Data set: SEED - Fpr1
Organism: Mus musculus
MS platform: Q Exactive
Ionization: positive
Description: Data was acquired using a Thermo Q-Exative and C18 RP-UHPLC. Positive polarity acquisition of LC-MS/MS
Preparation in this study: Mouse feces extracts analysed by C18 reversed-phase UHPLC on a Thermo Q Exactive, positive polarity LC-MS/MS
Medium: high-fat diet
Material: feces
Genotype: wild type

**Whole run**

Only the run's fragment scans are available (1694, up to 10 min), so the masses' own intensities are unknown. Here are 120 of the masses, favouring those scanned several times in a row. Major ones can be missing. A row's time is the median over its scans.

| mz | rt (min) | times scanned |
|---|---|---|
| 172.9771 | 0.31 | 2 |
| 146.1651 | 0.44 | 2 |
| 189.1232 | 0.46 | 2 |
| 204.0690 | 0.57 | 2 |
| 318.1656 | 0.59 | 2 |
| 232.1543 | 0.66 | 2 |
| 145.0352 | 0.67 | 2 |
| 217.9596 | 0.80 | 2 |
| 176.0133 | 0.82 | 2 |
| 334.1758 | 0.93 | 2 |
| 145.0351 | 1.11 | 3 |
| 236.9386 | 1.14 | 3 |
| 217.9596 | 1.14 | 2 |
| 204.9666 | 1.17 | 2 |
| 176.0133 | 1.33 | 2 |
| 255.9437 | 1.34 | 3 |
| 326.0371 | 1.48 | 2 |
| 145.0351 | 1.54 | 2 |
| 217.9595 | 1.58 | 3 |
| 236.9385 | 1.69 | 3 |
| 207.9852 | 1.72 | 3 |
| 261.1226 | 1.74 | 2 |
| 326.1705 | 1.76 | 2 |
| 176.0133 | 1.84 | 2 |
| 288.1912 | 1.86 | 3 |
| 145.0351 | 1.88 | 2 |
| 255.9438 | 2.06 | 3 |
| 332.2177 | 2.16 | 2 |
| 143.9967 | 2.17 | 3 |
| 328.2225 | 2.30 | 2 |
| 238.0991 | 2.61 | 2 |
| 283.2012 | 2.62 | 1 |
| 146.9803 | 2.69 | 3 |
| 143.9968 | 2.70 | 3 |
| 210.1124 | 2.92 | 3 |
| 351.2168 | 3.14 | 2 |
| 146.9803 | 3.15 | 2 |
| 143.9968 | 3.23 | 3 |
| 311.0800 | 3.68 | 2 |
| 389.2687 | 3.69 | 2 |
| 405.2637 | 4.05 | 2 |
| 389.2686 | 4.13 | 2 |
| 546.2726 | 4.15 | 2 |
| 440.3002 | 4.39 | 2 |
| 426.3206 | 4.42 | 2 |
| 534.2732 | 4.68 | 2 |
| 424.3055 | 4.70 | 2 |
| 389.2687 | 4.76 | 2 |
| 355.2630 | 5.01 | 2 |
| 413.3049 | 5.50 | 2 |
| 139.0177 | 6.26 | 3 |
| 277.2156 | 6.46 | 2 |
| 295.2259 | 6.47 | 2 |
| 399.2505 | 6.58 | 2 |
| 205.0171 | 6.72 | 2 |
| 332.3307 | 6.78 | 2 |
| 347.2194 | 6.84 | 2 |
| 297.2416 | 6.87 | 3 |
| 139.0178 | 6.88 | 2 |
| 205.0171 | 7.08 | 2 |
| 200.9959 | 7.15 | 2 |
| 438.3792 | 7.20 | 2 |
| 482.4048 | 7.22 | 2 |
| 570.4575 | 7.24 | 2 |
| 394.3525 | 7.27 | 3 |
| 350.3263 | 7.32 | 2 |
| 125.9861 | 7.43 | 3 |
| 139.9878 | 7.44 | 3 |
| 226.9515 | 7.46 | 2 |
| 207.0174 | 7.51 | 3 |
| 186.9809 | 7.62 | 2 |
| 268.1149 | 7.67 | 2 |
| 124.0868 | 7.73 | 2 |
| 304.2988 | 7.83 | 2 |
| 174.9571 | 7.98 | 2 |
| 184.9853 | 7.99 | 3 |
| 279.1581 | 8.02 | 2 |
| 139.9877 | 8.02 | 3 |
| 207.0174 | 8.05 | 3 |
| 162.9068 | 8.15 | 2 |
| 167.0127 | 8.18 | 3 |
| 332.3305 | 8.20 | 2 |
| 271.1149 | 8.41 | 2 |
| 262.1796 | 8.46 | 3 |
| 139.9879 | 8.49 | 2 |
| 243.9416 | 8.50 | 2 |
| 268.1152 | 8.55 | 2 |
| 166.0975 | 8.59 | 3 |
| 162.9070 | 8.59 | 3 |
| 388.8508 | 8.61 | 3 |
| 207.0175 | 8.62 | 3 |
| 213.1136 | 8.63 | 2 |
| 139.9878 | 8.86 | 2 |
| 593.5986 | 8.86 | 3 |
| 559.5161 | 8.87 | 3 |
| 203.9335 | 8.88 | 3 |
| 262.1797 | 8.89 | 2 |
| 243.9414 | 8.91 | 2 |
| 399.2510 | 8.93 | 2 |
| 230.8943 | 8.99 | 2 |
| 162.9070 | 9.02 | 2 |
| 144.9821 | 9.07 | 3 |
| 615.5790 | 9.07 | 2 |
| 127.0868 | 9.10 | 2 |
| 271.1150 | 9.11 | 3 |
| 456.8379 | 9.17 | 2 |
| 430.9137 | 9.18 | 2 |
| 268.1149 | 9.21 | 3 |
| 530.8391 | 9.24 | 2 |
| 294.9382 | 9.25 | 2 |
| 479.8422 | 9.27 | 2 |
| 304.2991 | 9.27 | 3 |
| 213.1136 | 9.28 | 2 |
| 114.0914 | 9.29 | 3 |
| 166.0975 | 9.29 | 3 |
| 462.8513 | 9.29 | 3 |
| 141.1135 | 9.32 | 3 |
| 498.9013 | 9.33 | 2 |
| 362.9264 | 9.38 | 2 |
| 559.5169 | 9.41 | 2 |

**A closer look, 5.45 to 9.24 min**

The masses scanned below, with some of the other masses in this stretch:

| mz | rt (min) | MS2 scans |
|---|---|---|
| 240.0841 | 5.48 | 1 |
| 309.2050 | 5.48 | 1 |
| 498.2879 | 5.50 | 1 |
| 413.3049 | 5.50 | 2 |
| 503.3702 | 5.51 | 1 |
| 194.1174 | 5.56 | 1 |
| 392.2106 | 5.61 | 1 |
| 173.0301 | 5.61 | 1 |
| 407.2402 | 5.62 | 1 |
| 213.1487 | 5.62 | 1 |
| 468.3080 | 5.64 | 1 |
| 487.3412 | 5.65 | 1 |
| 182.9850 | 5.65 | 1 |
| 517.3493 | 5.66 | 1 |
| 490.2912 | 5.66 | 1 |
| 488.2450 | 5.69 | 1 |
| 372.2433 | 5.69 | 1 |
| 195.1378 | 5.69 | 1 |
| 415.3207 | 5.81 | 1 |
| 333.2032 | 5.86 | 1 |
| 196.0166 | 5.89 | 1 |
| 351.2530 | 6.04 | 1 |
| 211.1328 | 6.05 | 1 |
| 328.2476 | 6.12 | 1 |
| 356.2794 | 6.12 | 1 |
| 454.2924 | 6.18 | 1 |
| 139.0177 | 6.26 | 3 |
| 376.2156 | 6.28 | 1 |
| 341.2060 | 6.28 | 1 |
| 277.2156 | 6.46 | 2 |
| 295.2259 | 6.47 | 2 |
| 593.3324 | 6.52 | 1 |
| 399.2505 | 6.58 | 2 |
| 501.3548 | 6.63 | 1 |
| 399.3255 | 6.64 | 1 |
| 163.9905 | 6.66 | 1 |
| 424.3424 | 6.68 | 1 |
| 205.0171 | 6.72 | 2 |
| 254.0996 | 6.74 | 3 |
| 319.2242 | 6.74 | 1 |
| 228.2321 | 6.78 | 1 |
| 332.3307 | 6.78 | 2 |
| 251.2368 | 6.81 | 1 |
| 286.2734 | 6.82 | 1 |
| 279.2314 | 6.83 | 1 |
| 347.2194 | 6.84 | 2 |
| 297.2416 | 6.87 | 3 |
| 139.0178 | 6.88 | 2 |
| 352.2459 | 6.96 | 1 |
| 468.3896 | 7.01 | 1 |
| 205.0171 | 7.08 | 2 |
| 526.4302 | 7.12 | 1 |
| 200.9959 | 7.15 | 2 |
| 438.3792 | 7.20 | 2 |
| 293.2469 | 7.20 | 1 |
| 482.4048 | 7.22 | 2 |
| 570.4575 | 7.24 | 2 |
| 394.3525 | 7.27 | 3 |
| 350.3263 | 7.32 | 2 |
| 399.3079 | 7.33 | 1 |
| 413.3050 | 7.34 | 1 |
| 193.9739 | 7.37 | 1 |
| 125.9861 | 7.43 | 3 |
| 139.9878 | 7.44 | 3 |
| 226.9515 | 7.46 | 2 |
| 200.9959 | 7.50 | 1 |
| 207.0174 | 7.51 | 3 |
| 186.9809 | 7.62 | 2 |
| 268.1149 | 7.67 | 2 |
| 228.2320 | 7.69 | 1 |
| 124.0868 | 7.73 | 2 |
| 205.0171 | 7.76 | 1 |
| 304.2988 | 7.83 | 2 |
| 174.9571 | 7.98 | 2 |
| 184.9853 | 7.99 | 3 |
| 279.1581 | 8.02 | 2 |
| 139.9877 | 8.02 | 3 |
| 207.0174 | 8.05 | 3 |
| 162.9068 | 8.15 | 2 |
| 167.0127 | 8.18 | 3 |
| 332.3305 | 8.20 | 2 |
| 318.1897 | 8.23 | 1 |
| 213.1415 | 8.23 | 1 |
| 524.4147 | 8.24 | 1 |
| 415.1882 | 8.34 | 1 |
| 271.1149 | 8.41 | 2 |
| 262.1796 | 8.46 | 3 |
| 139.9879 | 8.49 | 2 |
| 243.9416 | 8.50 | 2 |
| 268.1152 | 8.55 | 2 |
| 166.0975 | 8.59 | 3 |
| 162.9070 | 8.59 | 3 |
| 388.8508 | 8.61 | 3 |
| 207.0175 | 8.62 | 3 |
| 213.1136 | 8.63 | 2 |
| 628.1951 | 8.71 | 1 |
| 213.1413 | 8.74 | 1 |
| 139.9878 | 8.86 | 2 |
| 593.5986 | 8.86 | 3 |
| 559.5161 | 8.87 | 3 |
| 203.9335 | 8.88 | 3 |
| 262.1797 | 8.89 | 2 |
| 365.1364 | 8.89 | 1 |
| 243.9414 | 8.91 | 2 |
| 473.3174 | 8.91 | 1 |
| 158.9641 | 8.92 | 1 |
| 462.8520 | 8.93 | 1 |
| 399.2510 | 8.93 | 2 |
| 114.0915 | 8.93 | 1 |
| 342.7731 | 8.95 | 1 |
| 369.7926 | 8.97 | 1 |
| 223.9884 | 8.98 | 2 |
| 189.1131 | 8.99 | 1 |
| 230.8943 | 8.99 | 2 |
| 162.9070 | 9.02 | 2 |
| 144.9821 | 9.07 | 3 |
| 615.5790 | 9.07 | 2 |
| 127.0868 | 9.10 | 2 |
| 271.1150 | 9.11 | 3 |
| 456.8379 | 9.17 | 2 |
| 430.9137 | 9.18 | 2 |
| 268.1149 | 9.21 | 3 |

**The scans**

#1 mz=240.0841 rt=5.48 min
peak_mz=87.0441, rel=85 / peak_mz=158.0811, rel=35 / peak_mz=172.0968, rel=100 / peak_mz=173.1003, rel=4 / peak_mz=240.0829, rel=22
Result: Tentative composition C9H15NNaO5+. Another ion of the same compound would help confirm this.
Fragment ions:
m/z 87.0441 C4H7O2+
m/z 158.0811 C7H12NO3+ (C2H3NaO2 lost)
m/z 172.0968 C8H14NO3+ (CHNaO2 lost)
m/z 240.0829 C9H15NNaO5+ (precursor)

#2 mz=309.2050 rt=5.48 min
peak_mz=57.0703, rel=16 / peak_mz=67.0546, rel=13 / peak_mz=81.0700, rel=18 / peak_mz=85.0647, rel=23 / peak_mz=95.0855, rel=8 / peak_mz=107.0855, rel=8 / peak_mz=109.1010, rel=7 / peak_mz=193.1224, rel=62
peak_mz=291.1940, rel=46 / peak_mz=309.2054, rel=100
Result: Tentative composition C18H29O4+.
Fragment ions:
m/z 57.0703 C4H9+
m/z 67.0546 C5H7+
m/z 81.0700 C6H9+
m/z 85.0647 C5H9O+
m/z 95.0855 C7H11+
m/z 107.0855 C8H11+
m/z 109.1010 C8H13+
m/z 193.1224 C12H17O2+
m/z 309.2054 C18H29O4+ (precursor)

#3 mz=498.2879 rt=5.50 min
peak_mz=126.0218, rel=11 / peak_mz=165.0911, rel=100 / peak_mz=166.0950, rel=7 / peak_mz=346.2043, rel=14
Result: Ion C26H44NO6S+, likely [M+H]+ of C26H43NO6S; structure open. Likely class: Prenol lipids.
Chance of each structure for C26H43NO6S [M+H]+:
Cc1c(C)c2c(c(C)c1O)CCC(C)(CCCC(C)CCCC(C)C(=O)NCCS(=O)(=O)O)O2 (in silico) (0.16)
something else (0.84)
Fragment ions:
m/z 126.0218 C2H8NO3S+
m/z 165.0911 C10H13O2+
m/z 346.2043 C17H32NO4S+

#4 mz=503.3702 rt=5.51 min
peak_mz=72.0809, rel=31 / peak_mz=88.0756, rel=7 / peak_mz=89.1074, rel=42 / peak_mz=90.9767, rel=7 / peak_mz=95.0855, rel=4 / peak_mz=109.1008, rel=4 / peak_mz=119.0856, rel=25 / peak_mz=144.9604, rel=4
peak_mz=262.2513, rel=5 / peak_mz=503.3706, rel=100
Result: Tentative composition C29H52NaO5+. Another ion of the same compound would help confirm this.

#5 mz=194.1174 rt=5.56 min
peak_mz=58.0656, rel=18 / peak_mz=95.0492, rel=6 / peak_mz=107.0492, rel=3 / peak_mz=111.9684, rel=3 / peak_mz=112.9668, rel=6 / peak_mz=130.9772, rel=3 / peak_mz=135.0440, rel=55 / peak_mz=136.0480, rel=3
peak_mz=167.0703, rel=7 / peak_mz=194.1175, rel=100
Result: Tentatively (4-carboxyphenyl)methyl-trimethylazanium, C[N+](C)(C)Cc1ccc(C(=O)O)cc1 (C11H16NO2, [M]+).
Chance of each structure for C11H16NO2 [M]+:
(4-carboxyphenyl)methyl-trimethylazanium, C[N+](C)(C)Cc1ccc(C(=O)O)cc1 (0.56)
(3-carboxyphenyl)methyl-trimethylazanium, C[N+](C)(C)Cc1cccc(C(=O)O)c1 (0.06)
something else (0.38)
Fragment ions:
m/z 58.0656 C3H8N+
m/z 95.0492 C6H7O+ (C5H9NO lost)
m/z 107.0492 C7H7O+ (C4H9NO lost)
m/z 135.0440 C8H7O2+ (C3H9N lost)
m/z 194.1175 C11H16NO2+ (precursor)

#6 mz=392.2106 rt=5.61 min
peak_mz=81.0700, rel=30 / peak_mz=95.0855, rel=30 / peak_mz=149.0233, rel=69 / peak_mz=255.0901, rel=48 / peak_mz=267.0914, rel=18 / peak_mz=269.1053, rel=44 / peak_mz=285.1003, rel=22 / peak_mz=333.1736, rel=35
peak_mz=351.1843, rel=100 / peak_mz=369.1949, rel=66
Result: By mass alone: 95.0855 C7H11+, 81.0700 C6H9+.

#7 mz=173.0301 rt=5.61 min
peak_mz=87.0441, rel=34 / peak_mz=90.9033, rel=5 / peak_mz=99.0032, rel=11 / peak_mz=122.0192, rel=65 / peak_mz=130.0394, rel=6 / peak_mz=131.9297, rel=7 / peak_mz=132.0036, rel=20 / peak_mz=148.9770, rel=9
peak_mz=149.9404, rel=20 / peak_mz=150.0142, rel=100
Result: No confident match or formula.

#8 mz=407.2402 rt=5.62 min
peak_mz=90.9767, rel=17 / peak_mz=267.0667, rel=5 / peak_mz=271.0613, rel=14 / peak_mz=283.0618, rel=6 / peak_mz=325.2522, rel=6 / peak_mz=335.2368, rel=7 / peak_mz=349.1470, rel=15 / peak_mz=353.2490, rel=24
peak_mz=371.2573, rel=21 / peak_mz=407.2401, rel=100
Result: Tentative composition C21H36NaO6+. A better scan would help confirm this.

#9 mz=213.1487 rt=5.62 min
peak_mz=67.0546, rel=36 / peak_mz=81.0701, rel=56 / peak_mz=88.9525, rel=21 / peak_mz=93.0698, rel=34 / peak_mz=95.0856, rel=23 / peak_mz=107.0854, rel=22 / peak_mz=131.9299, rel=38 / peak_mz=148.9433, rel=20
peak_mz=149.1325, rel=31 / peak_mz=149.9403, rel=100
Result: Composition C12H21O3+; not identified further. Possibly formed in the source.
Fragment ions:
m/z 67.0546 C5H7+
m/z 81.0701 C6H9+
m/z 93.0698 C7H9+
m/z 95.0856 C7H11+
m/z 107.0854 C8H11+
m/z 149.1325 C11H17+ (CH2O2 + H2O lost)

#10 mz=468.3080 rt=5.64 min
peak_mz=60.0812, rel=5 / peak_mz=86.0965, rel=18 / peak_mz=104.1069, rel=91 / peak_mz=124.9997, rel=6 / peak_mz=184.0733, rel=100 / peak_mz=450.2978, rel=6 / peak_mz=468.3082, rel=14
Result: lysophosphatidylcholine; LPC 14:0; C22H46NO7P; [M+H]+.
Fragment ions:
m/z 60.0812 C3H10N+
m/z 86.0965 C5H12N+
m/z 104.1069 C5H14NO+
m/z 124.9997 C2H6O4P+
m/z 184.0733 C5H15NO4P+
m/z 450.2978 C22H45NO6P+ (H2O lost)
m/z 468.3082 C22H47NO7P+ (precursor)

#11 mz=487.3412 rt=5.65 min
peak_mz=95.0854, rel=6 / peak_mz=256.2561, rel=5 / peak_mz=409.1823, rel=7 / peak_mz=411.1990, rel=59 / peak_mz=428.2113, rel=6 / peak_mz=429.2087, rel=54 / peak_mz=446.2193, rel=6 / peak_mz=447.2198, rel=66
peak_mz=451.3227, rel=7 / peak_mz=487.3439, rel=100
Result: Composition C30H47O5+; not identified further. A better scan would help confirm this. Some main peaks are unassigned, so the spectrum may be mixed.

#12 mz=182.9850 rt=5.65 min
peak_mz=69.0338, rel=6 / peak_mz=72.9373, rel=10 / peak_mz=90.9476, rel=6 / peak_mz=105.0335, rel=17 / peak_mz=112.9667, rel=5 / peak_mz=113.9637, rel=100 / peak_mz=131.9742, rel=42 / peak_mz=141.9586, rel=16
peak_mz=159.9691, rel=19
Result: Reads as inorganic or metal-containing ion.

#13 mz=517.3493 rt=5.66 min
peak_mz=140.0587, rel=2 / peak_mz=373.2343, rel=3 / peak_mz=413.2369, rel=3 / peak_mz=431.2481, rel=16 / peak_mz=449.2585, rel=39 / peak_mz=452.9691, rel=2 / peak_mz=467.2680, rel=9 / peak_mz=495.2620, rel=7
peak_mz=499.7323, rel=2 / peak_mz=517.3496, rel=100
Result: Tentative composition C29H50NaO6+. A better scan would help confirm this.

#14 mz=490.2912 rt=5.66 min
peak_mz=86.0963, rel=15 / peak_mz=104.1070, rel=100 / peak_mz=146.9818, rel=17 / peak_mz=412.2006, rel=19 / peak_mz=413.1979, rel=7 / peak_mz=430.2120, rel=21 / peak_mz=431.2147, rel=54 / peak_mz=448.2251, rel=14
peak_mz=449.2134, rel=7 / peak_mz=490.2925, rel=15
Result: Elutes with scan 10, and the two masses fit one molecule, C22H46NO7P, as [M+H]+ there and [M+Na]+ here. Probably LPC 14:0, C22H46NO7P, as [M+Na]+. Another ion of the same compound would help confirm this.
Fragment ions:
m/z 86.0963 C5H12N+
m/z 104.1070 C5H14NO+
m/z 146.9818 C2H5NaO4P+
m/z 490.2925 C22H46NNaO7P+ (precursor)

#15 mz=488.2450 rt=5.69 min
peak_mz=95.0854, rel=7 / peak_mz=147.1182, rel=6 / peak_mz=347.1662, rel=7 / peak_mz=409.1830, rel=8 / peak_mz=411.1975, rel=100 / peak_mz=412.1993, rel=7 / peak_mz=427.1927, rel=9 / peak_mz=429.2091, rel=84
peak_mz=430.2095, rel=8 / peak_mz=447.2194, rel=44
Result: By mass alone: 95.0854 C7H11+.

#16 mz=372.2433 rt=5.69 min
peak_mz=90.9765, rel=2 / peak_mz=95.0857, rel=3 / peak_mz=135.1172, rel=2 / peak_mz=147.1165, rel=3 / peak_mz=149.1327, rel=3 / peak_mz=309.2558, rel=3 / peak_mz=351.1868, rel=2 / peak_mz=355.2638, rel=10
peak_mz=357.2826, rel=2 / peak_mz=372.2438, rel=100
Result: By mass alone: 149.1327 C11H17+, 147.1165 C11H15+, 135.1172 C10H15+, 95.0857 C7H11+.

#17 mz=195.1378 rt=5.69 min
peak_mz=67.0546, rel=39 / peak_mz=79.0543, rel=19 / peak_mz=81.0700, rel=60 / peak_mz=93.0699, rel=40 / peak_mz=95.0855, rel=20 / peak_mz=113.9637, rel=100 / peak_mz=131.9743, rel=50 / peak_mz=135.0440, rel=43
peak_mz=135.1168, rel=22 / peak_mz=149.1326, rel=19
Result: Composition C12H19O2+; not identified further.
Fragment ions:
m/z 67.0546 C5H7+
m/z 79.0543 C6H7+
m/z 81.0700 C6H9+
m/z 93.0699 C7H9+
m/z 95.0855 C7H11+
m/z 135.1168 C10H15+ (C2H4O2 lost)
m/z 149.1326 C11H17+ (CH2O2 lost)

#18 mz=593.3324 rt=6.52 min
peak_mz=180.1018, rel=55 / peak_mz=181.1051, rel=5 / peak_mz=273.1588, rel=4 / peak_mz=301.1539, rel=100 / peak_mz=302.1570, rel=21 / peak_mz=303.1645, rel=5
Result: Composition C33H45N4O6+; not identified further. Likely class: Tetrapyrroles and derivatives.
Fragment ions:
m/z 180.1018 C10H14NO2+
m/z 273.1588 C16H21N2O2+
m/z 301.1539 C17H21N2O3+

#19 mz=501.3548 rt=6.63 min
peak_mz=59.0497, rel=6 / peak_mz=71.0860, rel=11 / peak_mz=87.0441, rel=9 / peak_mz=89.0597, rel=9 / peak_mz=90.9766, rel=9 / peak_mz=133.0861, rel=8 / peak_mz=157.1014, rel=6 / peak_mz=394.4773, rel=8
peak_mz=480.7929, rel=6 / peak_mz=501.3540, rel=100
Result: Ion C29H50NaO5+, likely [M+Na]+ of C29H50O5; structure open. Likely class: Prenol lipids. Another ion of the same compound would help confirm this.
Fragment ions:
m/z 59.0497 C3H7O+
m/z 71.0860 C5H11+
m/z 87.0441 C4H7O2+
m/z 157.1014 C12H13+
m/z 501.3540 C29H50NaO5+ (precursor)

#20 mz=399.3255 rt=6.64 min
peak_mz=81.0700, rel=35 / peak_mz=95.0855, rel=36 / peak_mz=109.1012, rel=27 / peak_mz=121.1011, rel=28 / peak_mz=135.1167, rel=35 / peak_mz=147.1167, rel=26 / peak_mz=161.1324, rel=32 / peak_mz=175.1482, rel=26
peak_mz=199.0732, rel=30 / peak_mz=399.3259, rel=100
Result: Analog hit: ChenoDeoxyCholic acid | CC(CCC(=O)O)C1CCC2C3C(O)CC4CC(O)CCC4(C)C3CCC12C | [M+H-2H2O]+ | delta +42.0470 | +C3H6. That gives C27H43O2+. The formula is firmer than the structure.
Fragment ions:
m/z 81.0700 C6H9+
m/z 95.0855 C7H11+
m/z 109.1012 C8H13+
m/z 121.1011 C9H13+
m/z 135.1167 C10H15+
m/z 147.1167 C11H15+
m/z 161.1324 C12H17+
m/z 175.1482 C13H19+
m/z 399.3259 C27H43O2+ (precursor)

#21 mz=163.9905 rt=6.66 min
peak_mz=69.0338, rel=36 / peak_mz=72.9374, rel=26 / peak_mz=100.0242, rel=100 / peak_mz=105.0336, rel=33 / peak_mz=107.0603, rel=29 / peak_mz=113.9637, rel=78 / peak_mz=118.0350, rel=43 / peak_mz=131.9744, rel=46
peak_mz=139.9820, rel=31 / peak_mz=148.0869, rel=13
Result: Reads as iron adduct ion (FeC5H6N3+).

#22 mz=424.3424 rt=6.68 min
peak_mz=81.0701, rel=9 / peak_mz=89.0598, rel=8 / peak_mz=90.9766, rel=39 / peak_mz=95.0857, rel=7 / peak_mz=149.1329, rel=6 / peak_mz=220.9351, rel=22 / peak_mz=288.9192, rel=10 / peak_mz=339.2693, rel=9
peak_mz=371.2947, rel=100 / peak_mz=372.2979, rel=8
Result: Likely Methyl Deoxycholate, COC(=O)CCC(C)C1CCC2C3CCC4CC(O)CCC4(C)C3CC(O)C12C or a close isomer (C25H42O4, [M+NH4]+). Likely class: Steroids and steroid derivatives.
Chance of each structure for C25H42O4 [M+NH4]+:
Methyl Deoxycholate, COC(=O)CCC(C)C1CCC2C3CCC4CC(O)CCC4(C)C3CC(O)C12C (0.32)
COC(=O)CCC(C)C1CCC2C3C(O)CC4CC(O)CCC4(C)C3CCC12C (0.08)
COC(=O)CCC(C)C1CCC2C3CC(O)C4CC(O)CCC4(C)C3CCC12C (0.05)
COC(=O)CCC(C)C1CCC2C3CCC4CC(O)CCC4(C)C3C(O)CC12C (0.04)
something else (0.51)
Fragment ions:
m/z 81.0701 C6H9+
m/z 95.0857 C7H11+
m/z 149.1329 C11H17+
m/z 339.2693 C24H35O+
m/z 371.2947 C25H39O2+ (2 H2O + NH3 lost)

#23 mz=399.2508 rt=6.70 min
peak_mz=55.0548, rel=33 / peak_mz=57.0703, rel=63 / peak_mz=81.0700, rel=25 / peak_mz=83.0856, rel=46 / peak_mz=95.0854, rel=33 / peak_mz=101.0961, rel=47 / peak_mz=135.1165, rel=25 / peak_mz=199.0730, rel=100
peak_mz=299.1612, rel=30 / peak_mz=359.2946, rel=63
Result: Tentatively Tri(butoxyethyl)phosphate, CCCCOCCOP(=O)(OCCOCCCC)OCCOCCCC (C18H39O7P, [M+H]+).
Chance of each structure for C18H39O7P [M+H]+:
Tri(butoxyethyl)phosphate, CCCCOCCOP(=O)(OCCOCCCC)OCCOCCCC (0.66)
tris[2-(2-methylpropoxy)ethyl] phosphate, CC(C)COCCOP(=O)(OCCOCC(C)C)OCCOCC(C)C (0.03)
tris(2-butan-2-yloxyethyl) phosphate, CCC(C)OCCOP(=O)(OCCOC(C)CC)OCCOC(C)CC (0.03)
something else (0.28)
Fragment ions:
m/z 55.0548 C4H7+
m/z 57.0703 C4H9+
m/z 81.0700 C6H9+
m/z 83.0856 C6H11+
m/z 95.0854 C7H11+
m/z 101.0961 C6H13O+
m/z 135.1165 C10H15+
m/z 199.0730 C6H16O5P+
m/z 299.1612 C12H28O6P+

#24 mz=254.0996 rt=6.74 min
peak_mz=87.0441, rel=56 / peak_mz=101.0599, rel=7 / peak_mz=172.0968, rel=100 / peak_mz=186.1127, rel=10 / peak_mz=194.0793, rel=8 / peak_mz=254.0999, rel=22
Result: Tentatively 2-[acetyl(2-acetyloxyethyl)amino]ethyl acetate, CC(=O)OCCN(CCOC(C)=O)C(C)=O (C10H17NO5, [M+Na]+). Likely class: Carboxylic acids and derivatives.
Chance of each structure for C10H17NO5 [M+Na]+:
2-[acetyl(2-acetyloxyethyl)amino]ethyl acetate, CC(=O)OCCN(CCOC(C)=O)C(C)=O (0.65)
something else (0.35)
Fragment ions:
m/z 87.0441 C4H7O2+
m/z 101.0599 C5H9O2+
m/z 172.0968 C8H14NO3+ (C2H3NaO2 lost)
m/z 186.1127 C9H16NO3+ (CHNaO2 lost)
m/z 194.0793 C8H13NNaO3+ (C2H4O2 lost)
m/z 254.0999 C10H17NNaO5+ (precursor)

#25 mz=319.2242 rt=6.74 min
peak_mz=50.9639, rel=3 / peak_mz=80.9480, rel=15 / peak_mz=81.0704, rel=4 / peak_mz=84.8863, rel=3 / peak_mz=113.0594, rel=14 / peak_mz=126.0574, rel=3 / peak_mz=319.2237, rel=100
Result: Tentative composition C18H32NaO3+. A better scan would help confirm this.

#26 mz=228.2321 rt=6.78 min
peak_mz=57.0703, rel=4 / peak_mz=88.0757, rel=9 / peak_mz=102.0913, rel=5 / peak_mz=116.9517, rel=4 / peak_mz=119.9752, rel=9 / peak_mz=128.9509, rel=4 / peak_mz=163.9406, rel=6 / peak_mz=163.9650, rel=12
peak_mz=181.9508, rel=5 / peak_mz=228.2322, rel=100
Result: Composition C14H30NO+; not identified further.

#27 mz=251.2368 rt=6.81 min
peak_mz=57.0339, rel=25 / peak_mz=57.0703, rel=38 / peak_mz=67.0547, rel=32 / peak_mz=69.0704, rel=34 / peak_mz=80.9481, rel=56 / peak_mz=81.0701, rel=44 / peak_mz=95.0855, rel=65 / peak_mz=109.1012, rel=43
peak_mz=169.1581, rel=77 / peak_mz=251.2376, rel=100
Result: Ion C17H31O+, likely [M+H]+ of C17H30O; structure open. Likely class: Organooxygen compounds.
Chance of each structure for C17H30O [M+H]+:
CCCCCCCCC(=O)C=CC1CCCCC1 (in silico) (0.11)
something else (0.89)
Fragment ions:
m/z 57.0339 C3H5O+
m/z 57.0703 C4H9+
m/z 67.0547 C5H7+
m/z 69.0704 C5H9+
m/z 81.0701 C6H9+
m/z 95.0855 C7H11+
m/z 109.1012 C8H13+
m/z 169.1581 C11H21O+ (C6H10 lost)
m/z 251.2376 C17H31O+ (precursor)

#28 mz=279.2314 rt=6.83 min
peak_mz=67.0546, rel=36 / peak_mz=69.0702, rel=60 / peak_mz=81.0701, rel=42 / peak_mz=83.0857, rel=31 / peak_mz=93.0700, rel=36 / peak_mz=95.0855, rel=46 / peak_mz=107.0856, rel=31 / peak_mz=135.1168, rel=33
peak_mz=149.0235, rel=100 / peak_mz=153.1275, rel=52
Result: Composition C18H31O2+; not identified further. Likely class: Fatty Acyls.
Fragment ions:
m/z 67.0546 C5H7+
m/z 69.0702 C5H9+
m/z 81.0701 C6H9+
m/z 83.0857 C6H11+
m/z 93.0700 C7H9+
m/z 95.0855 C7H11+
m/z 107.0856 C8H11+
m/z 135.1168 C10H15+
m/z 153.1275 C10H17O+

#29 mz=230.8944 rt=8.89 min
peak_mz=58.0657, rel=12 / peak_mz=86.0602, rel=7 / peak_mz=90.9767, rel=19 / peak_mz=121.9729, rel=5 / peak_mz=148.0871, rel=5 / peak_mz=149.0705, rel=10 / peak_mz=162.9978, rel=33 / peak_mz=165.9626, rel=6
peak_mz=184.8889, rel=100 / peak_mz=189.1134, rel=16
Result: Mass differences fit CH2O2 to 184.8889.

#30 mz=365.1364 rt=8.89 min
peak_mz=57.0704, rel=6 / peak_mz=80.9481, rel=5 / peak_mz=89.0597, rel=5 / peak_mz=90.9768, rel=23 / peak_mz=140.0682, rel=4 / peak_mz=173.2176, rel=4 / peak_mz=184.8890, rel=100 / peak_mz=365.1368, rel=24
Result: By mass alone: 89.0597 C4H9O2+, 57.0704 C4H9+.

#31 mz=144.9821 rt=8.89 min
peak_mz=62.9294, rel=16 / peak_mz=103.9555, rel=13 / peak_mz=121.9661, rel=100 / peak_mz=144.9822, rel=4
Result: Reads as inorganic or metal-containing ion.

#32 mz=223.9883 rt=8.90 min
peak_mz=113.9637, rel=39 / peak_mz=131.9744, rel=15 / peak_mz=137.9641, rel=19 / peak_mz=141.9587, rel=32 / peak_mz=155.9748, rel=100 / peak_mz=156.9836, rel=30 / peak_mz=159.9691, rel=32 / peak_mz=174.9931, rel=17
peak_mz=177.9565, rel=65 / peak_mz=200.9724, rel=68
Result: Reads as inorganic or metal-containing ion.

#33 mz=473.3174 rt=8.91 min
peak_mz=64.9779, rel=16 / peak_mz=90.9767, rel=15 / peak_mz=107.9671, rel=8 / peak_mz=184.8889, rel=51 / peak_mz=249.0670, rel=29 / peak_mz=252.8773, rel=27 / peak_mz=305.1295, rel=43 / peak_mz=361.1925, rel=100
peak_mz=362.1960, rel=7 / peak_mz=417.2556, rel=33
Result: Tentative composition C29H46O3P+. A better scan would help confirm this.
Fragment ions:
m/z 249.0670 C13H14O3P+
m/z 305.1295 C17H22O3P+
m/z 361.1925 C21H30O3P+
m/z 417.2556 C25H38O3P+ (C4H8 lost)

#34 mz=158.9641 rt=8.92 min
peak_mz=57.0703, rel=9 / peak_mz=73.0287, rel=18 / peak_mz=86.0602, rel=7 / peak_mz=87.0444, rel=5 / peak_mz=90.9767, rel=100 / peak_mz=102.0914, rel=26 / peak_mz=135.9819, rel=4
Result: Reads as salt cluster ion. A better scan would help confirm this.

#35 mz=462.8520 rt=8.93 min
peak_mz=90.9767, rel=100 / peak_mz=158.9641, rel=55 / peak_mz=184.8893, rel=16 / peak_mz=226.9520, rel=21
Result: Reads as salt cluster ion (C4H8O10Cl2Na6K+).

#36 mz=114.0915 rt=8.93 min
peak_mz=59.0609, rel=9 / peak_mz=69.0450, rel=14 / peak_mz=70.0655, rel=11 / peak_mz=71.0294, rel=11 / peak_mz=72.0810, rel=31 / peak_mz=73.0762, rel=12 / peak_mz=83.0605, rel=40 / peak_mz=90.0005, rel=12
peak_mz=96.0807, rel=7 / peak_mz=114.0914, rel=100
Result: Composition C6H12NO+; not identified further.

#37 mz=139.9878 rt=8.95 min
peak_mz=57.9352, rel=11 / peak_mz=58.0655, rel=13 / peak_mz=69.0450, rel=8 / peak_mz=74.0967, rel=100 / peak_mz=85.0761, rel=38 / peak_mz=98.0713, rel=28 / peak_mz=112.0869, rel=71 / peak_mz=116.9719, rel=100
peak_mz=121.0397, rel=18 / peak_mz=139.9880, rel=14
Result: No annotation.

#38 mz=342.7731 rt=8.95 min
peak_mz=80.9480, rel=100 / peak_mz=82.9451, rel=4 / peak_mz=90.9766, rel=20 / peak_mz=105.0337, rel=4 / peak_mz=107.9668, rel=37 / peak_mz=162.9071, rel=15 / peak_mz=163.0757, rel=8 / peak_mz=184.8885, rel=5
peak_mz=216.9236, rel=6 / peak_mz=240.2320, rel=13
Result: Reads as inorganic or metal-containing ion.

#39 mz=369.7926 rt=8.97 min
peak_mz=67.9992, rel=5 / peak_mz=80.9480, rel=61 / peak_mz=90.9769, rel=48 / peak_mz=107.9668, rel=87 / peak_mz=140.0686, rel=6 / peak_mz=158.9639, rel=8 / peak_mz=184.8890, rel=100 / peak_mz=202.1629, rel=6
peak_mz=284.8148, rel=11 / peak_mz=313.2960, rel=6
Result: Reads as inorganic or metal-containing ion.

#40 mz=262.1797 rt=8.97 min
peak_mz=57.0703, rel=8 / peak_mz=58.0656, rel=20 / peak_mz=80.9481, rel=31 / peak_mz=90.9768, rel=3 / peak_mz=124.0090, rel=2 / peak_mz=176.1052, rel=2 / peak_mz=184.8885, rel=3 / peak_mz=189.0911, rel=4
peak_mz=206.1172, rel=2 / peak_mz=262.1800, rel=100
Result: Tentative composition C16H24NO2+. A better scan would help confirm this.

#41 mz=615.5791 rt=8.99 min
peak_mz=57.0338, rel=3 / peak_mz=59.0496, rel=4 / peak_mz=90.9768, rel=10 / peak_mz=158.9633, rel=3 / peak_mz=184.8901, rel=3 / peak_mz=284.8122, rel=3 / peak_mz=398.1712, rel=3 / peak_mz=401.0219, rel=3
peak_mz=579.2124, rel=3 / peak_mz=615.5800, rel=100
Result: Reads as inorganic or metal-containing ion. A better scan would help confirm this.

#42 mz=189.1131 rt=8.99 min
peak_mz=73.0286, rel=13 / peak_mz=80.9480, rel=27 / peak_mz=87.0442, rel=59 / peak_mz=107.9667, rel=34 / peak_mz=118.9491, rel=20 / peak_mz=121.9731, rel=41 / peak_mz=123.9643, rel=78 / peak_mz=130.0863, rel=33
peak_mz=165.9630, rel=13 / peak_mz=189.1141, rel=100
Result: Tentative composition C10H13N4+. This spectrum alone may not be enough to confirm it. Some main peaks are unassigned, so the spectrum may be mixed.

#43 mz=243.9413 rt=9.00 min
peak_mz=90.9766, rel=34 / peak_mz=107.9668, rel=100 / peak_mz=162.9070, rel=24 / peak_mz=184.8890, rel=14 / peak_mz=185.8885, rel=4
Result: Reads as inorganic or metal-containing ion.

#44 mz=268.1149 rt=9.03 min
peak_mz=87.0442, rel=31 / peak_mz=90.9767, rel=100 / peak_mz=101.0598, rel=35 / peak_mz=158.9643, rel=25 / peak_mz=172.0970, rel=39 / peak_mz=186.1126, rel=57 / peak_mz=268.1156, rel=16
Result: By mass alone: 172.0970 C8H14NO3+, 101.0598 C5H9O2+, 87.0442 C4H7O2+.

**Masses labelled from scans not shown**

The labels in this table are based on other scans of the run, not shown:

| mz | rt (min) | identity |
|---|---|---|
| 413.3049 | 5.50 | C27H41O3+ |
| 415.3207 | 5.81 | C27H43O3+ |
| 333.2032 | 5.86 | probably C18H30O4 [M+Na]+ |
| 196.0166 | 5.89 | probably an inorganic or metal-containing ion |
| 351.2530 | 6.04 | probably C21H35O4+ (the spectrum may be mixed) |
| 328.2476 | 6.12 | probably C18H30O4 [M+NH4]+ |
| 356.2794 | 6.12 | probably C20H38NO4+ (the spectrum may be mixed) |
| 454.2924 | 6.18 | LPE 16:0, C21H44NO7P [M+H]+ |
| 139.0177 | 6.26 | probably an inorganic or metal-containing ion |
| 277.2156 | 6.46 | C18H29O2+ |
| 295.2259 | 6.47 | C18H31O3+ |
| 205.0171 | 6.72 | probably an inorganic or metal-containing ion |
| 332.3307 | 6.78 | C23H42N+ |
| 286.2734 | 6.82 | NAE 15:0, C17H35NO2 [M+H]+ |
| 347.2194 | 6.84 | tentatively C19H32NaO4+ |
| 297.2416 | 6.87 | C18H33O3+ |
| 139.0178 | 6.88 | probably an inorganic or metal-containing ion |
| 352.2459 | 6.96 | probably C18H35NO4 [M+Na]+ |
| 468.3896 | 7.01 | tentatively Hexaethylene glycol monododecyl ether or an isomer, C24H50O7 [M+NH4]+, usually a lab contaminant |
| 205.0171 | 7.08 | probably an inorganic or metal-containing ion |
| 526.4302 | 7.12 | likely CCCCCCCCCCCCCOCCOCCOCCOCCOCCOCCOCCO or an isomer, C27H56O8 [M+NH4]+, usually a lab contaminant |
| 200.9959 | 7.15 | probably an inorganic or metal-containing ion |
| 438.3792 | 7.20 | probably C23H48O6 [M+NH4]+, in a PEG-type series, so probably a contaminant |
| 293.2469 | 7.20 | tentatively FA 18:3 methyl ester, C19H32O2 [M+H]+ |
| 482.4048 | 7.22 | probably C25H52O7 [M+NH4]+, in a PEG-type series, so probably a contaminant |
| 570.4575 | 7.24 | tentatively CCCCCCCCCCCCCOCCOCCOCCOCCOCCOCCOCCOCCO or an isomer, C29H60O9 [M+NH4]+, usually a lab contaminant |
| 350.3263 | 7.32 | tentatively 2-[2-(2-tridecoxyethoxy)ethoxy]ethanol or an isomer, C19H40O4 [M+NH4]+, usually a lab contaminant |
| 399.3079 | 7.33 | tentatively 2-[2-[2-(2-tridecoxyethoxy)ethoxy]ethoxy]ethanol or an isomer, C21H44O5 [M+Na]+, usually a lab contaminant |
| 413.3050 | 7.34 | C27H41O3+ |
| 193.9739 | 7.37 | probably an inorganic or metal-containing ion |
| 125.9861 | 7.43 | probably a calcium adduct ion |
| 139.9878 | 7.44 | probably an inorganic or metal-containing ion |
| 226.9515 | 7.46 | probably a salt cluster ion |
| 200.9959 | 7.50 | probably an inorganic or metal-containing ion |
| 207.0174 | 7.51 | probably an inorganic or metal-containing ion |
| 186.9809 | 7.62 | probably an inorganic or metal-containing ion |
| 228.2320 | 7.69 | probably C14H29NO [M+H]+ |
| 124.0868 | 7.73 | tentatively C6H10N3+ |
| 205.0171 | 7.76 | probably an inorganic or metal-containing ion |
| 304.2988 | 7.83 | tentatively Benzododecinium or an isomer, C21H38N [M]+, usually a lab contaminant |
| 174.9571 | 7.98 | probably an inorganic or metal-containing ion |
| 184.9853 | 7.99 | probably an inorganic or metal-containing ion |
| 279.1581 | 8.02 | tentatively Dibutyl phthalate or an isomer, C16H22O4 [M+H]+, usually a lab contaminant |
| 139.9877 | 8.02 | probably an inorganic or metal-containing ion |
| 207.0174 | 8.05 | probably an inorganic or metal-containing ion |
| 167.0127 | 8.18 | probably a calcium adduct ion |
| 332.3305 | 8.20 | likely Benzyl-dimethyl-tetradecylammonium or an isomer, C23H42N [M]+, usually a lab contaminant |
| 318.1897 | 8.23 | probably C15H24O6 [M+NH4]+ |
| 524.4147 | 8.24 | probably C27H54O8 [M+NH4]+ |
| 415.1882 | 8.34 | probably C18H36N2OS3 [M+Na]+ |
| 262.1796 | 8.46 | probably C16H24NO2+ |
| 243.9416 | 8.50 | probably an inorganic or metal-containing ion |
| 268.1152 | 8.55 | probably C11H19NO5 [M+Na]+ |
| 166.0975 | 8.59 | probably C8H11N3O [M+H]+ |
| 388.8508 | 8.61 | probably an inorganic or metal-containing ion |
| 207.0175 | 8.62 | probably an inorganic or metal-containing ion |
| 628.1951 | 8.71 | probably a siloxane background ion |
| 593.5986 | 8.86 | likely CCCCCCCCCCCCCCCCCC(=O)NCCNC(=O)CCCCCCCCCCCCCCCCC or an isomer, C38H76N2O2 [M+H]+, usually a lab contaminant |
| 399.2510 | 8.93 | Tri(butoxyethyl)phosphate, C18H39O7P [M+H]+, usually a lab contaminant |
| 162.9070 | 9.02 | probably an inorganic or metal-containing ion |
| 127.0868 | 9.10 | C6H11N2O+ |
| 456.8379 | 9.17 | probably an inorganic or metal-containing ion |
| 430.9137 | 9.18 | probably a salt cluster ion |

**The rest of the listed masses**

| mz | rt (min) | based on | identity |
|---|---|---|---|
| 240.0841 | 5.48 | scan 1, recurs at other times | tentatively C9H15NNaO5+ (perhaps background, or a peak's tail) |
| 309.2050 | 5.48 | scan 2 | tentatively C18H29O4+ |
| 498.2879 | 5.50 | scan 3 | probably C26H43NO6S [M+H]+ |
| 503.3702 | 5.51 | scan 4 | tentatively C29H52NaO5+ |
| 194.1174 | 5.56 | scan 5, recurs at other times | tentatively (4-carboxyphenyl)methyl-trimethylazanium, C11H16NO2 [M]+, usually a lab contaminant (perhaps background, or a peak's tail) |
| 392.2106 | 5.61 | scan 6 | unassigned |
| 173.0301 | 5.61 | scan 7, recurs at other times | unassigned (perhaps background, or a peak's tail) |
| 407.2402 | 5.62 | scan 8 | tentatively C21H36NaO6+ |
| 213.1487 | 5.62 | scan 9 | C12H21O3+ |
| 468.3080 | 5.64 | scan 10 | LPC 14:0, C22H46NO7P [M+H]+ |
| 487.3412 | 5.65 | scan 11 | probably C30H47O5+ (the spectrum may be mixed) |
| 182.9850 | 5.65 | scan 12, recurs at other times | probably an inorganic or metal-containing ion (perhaps background, or a peak's tail) |
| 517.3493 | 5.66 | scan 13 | tentatively C29H50NaO6+ |
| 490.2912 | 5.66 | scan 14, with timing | probably [M+Na]+ of the molecule that gives 468.3080 (LPC 14:0) |
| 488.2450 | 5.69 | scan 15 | unassigned |
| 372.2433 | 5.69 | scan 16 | unassigned |
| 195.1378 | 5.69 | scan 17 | C12H19O2+ |
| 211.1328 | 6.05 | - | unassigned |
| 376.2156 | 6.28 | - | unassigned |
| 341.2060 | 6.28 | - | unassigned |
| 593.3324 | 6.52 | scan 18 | C33H45N4O6+ |
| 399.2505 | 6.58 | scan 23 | tentatively Tri(butoxyethyl)phosphate, C18H39O7P [M+H]+, usually a lab contaminant |
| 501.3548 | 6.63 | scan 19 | probably C29H50O5 [M+Na]+ |
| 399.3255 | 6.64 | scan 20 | C27H43O2+ |
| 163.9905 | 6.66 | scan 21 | probably an iron adduct ion |
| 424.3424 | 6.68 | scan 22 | likely Methyl Deoxycholate or an isomer, C25H42O4 [M+NH4]+ |
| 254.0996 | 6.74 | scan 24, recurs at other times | tentatively 2-[acetyl(2-acetyloxyethyl)amino]ethyl acetate, C10H17NO5 [M+Na]+, usually a lab contaminant (perhaps background, or a peak's tail) |
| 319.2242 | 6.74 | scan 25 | tentatively C18H32NaO3+ |
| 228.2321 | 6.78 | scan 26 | probably C14H30NO+ |
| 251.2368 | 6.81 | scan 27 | probably C17H30O [M+H]+ |
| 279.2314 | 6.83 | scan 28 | C18H31O2+ |
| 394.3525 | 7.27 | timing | probably [M+NH4]+ of the molecule that gives 399.3079 (C21H44O5), usually a lab contaminant |
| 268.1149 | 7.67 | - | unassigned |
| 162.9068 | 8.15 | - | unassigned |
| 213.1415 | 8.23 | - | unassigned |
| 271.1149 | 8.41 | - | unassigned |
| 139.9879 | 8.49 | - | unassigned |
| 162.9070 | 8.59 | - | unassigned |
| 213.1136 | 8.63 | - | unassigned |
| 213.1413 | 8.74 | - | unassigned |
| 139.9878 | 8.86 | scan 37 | unassigned |
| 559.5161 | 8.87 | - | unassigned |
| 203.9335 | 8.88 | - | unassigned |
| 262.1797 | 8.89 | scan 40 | tentatively C16H24NO2+ |
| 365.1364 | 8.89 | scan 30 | unassigned |
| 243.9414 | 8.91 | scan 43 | probably an inorganic or metal-containing ion |
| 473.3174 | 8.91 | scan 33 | tentatively C29H46O3P+ |
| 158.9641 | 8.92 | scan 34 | probably a salt cluster ion |
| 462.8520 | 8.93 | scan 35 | probably a salt cluster ion |
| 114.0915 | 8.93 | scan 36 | probably C6H12NO+ |
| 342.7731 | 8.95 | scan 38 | probably an inorganic or metal-containing ion |
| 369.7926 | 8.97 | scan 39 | probably an inorganic or metal-containing ion |
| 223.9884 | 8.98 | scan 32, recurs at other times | probably an inorganic or metal-containing ion (perhaps background, or a peak's tail) |
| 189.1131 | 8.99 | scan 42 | tentatively C10H13N4+ (the spectrum may be mixed) |
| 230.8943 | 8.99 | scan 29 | unassigned |
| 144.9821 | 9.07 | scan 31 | probably an inorganic or metal-containing ion |
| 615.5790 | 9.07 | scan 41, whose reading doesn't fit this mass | unassigned |
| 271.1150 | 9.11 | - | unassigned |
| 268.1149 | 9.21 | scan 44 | unassigned |

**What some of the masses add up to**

- At 5.64 min, 2 masses probably come from one molecule, LPC 14:0 (C22H46NO7P): 468.3080 [M+H]+ and 490.2912 [M+Na]+.
- At 7.33 min, 2 masses probably come from one molecule, tentatively 2-[2-[2-(2-tridecoxyethoxy)ethoxy]ethoxy]ethanol or an isomer (C21H44O5), usually a lab contaminant: 399.3079 [M+Na]+ and 394.3525 [M+NH4]+.